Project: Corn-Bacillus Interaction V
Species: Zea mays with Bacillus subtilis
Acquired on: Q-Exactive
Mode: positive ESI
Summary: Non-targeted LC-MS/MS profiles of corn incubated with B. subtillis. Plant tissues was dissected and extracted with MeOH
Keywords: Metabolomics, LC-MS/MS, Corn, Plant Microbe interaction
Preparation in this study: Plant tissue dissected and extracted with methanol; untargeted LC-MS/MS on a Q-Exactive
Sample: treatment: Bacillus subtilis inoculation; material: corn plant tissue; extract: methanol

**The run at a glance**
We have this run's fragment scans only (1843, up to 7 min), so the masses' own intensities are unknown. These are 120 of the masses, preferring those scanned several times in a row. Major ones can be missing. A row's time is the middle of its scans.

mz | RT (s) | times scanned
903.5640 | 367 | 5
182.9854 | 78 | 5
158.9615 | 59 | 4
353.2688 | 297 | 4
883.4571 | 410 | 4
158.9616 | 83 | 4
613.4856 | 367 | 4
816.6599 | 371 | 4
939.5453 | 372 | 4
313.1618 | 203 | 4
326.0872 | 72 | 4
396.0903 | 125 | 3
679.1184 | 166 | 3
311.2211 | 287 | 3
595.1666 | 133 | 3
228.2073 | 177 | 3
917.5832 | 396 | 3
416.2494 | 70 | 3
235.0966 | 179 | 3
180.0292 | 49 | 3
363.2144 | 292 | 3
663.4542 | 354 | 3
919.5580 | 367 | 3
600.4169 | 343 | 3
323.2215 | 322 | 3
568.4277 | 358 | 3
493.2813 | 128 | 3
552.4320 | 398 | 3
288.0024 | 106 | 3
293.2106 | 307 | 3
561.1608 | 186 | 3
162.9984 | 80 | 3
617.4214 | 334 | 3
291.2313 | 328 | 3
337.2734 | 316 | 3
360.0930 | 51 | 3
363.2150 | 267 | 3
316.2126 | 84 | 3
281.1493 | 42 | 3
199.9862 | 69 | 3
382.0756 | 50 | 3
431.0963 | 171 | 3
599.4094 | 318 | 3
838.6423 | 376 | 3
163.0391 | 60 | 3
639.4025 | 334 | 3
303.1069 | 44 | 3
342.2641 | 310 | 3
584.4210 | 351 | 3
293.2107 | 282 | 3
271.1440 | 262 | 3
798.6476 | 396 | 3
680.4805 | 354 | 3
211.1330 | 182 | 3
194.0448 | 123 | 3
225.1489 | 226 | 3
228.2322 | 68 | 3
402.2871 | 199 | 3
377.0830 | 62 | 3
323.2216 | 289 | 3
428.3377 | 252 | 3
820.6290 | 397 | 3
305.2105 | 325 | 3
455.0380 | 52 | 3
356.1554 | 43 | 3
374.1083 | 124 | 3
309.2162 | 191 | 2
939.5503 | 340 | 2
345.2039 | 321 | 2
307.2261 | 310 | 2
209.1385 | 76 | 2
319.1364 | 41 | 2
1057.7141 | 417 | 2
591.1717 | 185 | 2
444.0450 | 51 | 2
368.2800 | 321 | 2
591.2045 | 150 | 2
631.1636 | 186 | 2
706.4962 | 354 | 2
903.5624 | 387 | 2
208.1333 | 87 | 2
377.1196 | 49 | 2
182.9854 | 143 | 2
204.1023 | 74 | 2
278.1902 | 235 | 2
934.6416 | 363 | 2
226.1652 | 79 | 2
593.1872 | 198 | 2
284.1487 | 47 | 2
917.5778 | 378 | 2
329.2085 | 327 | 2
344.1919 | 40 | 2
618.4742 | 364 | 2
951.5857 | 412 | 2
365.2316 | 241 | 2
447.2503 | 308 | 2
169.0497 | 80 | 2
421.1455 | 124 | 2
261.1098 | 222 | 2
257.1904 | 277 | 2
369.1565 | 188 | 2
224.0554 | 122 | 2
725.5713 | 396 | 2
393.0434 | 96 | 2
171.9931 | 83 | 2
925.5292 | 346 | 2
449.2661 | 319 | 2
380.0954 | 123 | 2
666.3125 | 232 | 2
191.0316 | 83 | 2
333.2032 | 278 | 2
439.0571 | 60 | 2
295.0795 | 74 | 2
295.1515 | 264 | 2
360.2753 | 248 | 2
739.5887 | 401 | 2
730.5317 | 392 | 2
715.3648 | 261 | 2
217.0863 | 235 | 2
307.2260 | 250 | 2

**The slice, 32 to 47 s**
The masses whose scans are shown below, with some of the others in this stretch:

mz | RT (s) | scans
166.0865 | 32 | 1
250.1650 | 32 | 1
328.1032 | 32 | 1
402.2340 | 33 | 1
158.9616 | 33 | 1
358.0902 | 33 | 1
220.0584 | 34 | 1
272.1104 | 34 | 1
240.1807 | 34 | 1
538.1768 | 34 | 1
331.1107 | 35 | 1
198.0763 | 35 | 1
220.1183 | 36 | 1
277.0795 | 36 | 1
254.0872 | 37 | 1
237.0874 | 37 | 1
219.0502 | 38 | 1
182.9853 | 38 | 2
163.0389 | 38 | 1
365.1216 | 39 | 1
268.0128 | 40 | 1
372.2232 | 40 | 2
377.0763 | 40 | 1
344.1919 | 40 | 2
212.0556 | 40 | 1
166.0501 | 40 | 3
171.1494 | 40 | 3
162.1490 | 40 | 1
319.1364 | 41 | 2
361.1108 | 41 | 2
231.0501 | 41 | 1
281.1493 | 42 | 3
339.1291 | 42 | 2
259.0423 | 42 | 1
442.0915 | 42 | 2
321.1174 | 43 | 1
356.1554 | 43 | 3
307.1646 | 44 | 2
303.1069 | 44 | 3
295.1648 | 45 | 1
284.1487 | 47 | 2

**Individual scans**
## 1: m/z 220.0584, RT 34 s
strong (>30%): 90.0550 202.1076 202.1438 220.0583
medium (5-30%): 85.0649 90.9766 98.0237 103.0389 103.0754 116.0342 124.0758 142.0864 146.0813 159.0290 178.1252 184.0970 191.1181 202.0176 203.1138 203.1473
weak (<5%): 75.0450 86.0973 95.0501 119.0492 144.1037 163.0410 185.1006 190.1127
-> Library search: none. No formula scored well. By mass alone: 159.0290 C6H7O5+, 124.0758 C7H10NO+, 116.0342 C4H6NO3+, 90.0550 C3H8NO2+, 85.0649 C5H9O+.

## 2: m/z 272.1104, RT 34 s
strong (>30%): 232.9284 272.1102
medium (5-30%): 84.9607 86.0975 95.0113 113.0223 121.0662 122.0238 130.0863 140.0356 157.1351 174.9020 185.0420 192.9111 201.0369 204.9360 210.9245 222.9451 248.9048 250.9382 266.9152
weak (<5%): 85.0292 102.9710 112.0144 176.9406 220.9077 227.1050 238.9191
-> Tentative composition C10H19NNaO6+. This ion alone may not settle the call.

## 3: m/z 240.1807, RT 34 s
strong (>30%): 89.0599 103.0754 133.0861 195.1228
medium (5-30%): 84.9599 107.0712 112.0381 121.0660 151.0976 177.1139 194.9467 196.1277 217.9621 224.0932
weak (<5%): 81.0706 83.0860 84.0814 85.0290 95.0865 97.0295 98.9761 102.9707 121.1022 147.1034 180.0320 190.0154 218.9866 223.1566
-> Fragment formulas: 195.1228 C8H19O5+, 107.0712 C4H11O3+, 103.0754 C5H11O2+, 89.0599 C4H9O2+. Tentative composition C10H26NO5+.

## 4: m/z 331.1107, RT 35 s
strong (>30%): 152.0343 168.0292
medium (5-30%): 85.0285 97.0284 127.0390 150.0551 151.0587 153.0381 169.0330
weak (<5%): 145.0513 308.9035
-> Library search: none. No formula scored well. By mass alone: 127.0390 C6H7O3+, 97.0284 C5H5O2+, 85.0285 C4H5O2+.

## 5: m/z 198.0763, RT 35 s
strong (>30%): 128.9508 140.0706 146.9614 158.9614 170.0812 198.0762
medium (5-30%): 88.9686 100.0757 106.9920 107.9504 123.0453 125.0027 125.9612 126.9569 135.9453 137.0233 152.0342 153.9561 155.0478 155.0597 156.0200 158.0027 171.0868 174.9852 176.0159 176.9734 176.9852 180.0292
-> Tentative composition C9H12NO4+. This ion alone may not settle the call. Much of the strong signal is not assigned to this ion.

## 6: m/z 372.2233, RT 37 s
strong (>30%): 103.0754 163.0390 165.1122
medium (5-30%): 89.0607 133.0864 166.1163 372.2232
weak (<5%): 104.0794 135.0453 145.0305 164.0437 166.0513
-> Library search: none. No formula scored well. By mass alone: 165.1122 C7H17O4+, 133.0864 C6H13O3+, 103.0754 C5H11O2+.

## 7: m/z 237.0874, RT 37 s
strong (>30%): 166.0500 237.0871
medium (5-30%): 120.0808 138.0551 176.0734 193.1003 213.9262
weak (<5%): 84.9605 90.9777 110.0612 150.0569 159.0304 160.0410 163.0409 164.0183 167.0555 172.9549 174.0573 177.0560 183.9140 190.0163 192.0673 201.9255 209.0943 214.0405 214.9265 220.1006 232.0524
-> Reads as calcium adduct ion (CaC5H17N4O4+).

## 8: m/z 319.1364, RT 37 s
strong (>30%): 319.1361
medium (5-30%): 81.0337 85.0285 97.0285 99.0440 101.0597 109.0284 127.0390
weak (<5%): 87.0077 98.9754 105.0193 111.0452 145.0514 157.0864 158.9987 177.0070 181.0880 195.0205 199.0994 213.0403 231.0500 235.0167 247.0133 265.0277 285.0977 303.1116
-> Likely formula C12H24O8 ([M+Na]+, ion C12H24NaO8+). A better scan would help confirm this.

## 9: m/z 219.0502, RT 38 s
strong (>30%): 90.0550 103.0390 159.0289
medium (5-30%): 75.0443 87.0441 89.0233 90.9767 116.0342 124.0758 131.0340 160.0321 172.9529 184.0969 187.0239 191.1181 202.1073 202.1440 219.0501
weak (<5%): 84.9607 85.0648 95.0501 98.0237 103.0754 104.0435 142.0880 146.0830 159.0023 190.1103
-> Likely formula C8H10O7 ([M+H]+, ion C8H11O7+). A better scan would help confirm this.

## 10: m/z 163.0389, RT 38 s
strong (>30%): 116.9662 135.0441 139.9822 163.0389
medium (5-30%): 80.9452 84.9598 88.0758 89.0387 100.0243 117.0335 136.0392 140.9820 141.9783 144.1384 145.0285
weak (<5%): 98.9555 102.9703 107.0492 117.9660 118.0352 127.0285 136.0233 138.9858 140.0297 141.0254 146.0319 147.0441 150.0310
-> Assigned product ions: 145.0285 C9H5O2+, 135.0441 C8H7O2+, 117.0335 C8H5O+, 89.0387 C7H5+. Tentative composition C9H7O3+. Much of the strong signal is not assigned to this ion.

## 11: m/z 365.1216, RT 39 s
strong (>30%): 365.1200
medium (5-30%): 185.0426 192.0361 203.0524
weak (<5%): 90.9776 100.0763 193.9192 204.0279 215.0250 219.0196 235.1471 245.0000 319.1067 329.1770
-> Tentative composition C16H22NaO8+. A better scan would help confirm this.

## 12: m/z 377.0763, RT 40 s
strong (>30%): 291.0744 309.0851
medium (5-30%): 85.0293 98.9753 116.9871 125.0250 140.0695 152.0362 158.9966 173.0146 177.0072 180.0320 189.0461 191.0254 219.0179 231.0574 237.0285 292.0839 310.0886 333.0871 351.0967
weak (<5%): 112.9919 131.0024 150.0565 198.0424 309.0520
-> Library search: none. Tentative formulas, best first: C12H17N4O8S+ 0.47. Losses from the precursor: CO2 to 333.0871.

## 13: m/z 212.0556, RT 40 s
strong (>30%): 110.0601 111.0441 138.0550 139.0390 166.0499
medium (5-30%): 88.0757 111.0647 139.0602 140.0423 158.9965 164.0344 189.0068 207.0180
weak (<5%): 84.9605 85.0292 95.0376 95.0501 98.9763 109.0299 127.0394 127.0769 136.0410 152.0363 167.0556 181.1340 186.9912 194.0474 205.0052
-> Assigned product ions: 166.0499 C8H8NO3+, 164.0344 C8H6NO3+, 139.0390 C7H7O3+, 138.0550 C7H8NO2+, 111.0441 C6H7O2+, 110.0601 C6H8NO+. [M+H]+ of C9H9NO5, probably DIMBOA, COc1ccc2c(c1)OC(O)C(=O)N2O.
Ranked candidates for C9H9NO5 [M+H]+: DIMBOA, COc1ccc2c(c1)OC(O)C(=O)N2O, p=0.72 | 2,5-dihydroxy-7-methoxy-4H-1,4-benzoxazin-3-one, COc1cc(O)c2c(c1)OC(O)C(=O)N2, p=0.03 | not listed, p=0.25

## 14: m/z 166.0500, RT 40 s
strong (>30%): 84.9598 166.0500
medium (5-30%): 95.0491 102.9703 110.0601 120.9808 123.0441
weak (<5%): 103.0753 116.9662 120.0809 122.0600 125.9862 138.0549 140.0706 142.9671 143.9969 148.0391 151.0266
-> Tentative composition C8H8NO3+. Possibly formed in the source.

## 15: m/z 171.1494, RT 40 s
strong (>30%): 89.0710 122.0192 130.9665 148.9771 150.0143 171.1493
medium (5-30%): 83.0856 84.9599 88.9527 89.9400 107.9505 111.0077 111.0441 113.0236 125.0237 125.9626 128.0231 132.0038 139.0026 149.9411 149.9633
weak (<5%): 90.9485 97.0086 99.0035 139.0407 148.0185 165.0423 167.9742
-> Tentative composition C9H19N2O+. This spectrum alone may not be enough to confirm it. Much of the strong signal is not assigned to this ion.

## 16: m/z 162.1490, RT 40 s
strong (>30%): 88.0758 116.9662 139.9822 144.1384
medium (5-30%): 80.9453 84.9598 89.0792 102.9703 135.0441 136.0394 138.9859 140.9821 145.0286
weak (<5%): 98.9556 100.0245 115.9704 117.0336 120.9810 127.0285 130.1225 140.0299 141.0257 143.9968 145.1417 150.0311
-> Fragments: 144.1384 C8H18NO+, 88.0758 C4H10NO+. Likely formula C8H19NO2 ([M+H]+, ion C8H20NO2+). Much of the strong signal is not assigned to this ion.

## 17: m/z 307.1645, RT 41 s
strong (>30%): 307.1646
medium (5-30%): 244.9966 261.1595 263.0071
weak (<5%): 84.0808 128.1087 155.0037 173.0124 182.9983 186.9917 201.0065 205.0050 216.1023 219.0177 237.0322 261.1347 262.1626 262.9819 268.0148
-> Reads as calcium adduct ion (CaC10H27N4O4+).

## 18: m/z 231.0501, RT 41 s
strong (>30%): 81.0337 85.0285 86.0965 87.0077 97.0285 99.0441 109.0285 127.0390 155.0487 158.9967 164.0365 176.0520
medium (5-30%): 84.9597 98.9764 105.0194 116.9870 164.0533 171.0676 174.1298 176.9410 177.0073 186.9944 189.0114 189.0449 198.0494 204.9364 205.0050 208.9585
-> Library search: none. No formula scored well. By mass alone: 127.0390 C6H7O3+, 109.0285 C6H5O2+, 97.0285 C5H5O2+, 85.0285 C4H5O2+, 81.0337 C5H5O+.

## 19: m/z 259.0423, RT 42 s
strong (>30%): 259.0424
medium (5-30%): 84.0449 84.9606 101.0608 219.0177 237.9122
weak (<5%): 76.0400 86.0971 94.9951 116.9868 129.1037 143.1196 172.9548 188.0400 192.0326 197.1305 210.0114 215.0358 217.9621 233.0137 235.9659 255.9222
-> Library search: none. No formula scored well.

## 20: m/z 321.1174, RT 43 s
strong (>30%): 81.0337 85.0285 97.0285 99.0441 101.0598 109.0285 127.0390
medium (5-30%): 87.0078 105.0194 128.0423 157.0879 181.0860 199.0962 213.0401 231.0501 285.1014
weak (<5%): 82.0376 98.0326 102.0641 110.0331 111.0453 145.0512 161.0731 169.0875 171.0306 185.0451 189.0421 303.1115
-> Assigned ions: 127.0390 C6H7O3+, 109.0285 C6H5O2+, 101.0598 C5H9O2+, 97.0285 C5H5O2+, 85.0285 C4H5O2+, 81.0337 C5H5O+. Likely formula C13H20O9 ([M+H]+, ion C13H21O9+).

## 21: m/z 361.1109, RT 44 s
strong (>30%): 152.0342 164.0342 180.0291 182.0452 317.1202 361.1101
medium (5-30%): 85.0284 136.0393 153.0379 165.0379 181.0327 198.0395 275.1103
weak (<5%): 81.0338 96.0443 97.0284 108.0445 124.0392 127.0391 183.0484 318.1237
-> Tentative composition C13H22NaO10+. A better scan would help confirm this. Much of the strong signal is not assigned to this ion.

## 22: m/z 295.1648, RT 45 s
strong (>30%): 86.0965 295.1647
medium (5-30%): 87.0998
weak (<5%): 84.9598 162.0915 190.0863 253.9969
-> Tentative composition C15H23N2O4+. Class: Carboxylic acids and derivatives.
Ranked candidates for C15H22N2O4 [M+H]+: H-Leu-Tyr-OH, CC(C)CC(N)C(=O)NC(Cc1ccc(O)cc1)C(=O)O, p=0.15 | Ile-Tyr, CCC(C)C(N)C(=O)NC(Cc1ccc(O)cc1)C(=O)O, p=0.05 | not listed, p=0.80

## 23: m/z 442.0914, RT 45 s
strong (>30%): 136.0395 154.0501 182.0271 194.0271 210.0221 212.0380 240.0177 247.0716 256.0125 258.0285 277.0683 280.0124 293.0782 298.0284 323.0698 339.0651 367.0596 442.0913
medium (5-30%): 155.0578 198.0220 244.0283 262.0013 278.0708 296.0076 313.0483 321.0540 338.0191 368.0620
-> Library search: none. Tentative formulas, best first: C17H20N3O9S+ 0.67. Top candidate: [M+H]+ of C17H19N3O9S. Under C17H20N3O9S+: assigned ions: 367.0596 C15H15N2O7S+, 339.0651 C14H15N2O6S+, 280.0124 C8H10NO8S+, 210.0221 C9H8NO3S+. Losses from the precursor: C2H5NO2 to 367.0596, C5H7NO3 to 313.0483.

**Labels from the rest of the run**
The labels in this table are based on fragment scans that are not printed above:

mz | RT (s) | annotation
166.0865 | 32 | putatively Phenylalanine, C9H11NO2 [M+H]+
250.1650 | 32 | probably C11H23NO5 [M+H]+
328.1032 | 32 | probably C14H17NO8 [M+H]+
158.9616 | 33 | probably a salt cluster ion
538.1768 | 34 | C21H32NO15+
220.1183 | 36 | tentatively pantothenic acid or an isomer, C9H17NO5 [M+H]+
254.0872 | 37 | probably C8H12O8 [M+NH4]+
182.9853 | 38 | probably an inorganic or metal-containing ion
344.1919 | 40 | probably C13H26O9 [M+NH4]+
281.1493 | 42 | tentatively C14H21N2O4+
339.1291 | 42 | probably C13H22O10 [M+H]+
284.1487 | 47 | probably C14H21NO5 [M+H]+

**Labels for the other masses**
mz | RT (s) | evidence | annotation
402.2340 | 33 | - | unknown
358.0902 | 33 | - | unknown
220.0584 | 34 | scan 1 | unknown
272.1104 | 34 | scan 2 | tentatively C10H19NNaO6+
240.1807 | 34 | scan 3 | tentatively C10H26NO5+
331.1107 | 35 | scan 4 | unknown
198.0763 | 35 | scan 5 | tentatively C9H12NO4+ (the spectrum may be mixed)
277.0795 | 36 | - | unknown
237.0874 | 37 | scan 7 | probably a calcium adduct ion
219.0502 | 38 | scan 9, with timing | probably [M+H-H2O]+ of the molecule that gives 254.0872 (C8H12O8)
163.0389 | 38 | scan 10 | tentatively C9H7O3+ (the spectrum may be mixed)
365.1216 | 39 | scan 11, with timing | tentatively C16H22NaO8+, though it may just be [M+K]+ of the molecule that gives 344.1919 (C13H26O9)
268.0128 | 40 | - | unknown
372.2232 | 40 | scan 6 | unknown
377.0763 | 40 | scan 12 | unknown
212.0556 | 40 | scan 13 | likely DIMBOA, C9H9NO5 [M+H]+
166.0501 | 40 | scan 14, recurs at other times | tentatively C8H8NO3+ (perhaps background, or a peak's tail)
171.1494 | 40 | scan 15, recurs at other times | tentatively C9H19N2O+ (the spectrum may be mixed) (perhaps background, or a peak's tail)
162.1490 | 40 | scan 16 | probably C8H19NO2 [M+H]+ (the spectrum may be mixed)
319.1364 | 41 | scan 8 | probably C12H24O8 [M+Na]+
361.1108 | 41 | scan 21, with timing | probably [M+Na]+ of the molecule that gives 339.1291 (C13H22O10)
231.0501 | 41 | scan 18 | unknown
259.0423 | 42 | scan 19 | unknown
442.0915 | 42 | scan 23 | unknown
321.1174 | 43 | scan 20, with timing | probably [M+H-H2O]+ of the molecule that gives 339.1291 (C13H22O10)
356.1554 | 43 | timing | probably [M+NH4]+ of the molecule that gives 339.1291 (C13H22O10)
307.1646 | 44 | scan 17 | probably a calcium adduct ion
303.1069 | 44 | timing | probably [M+H-2H2O]+ of the molecule that gives 339.1291 (C13H22O10)
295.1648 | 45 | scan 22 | tentatively C15H23N2O4+

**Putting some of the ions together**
- At 37 s, 2 masses probably come from one molecule, C8H12O8: 254.0872 [M+NH4]+ and 219.0502 [M+H-H2O]+.
- At 42 s, 5 masses probably come from one molecule, C13H22O10: 339.1291 [M+H]+, 361.1108 [M+Na]+, 356.1554 [M+NH4]+, 321.1174 [M+H-H2O]+ and 303.1069 [M+H-2H2O]+.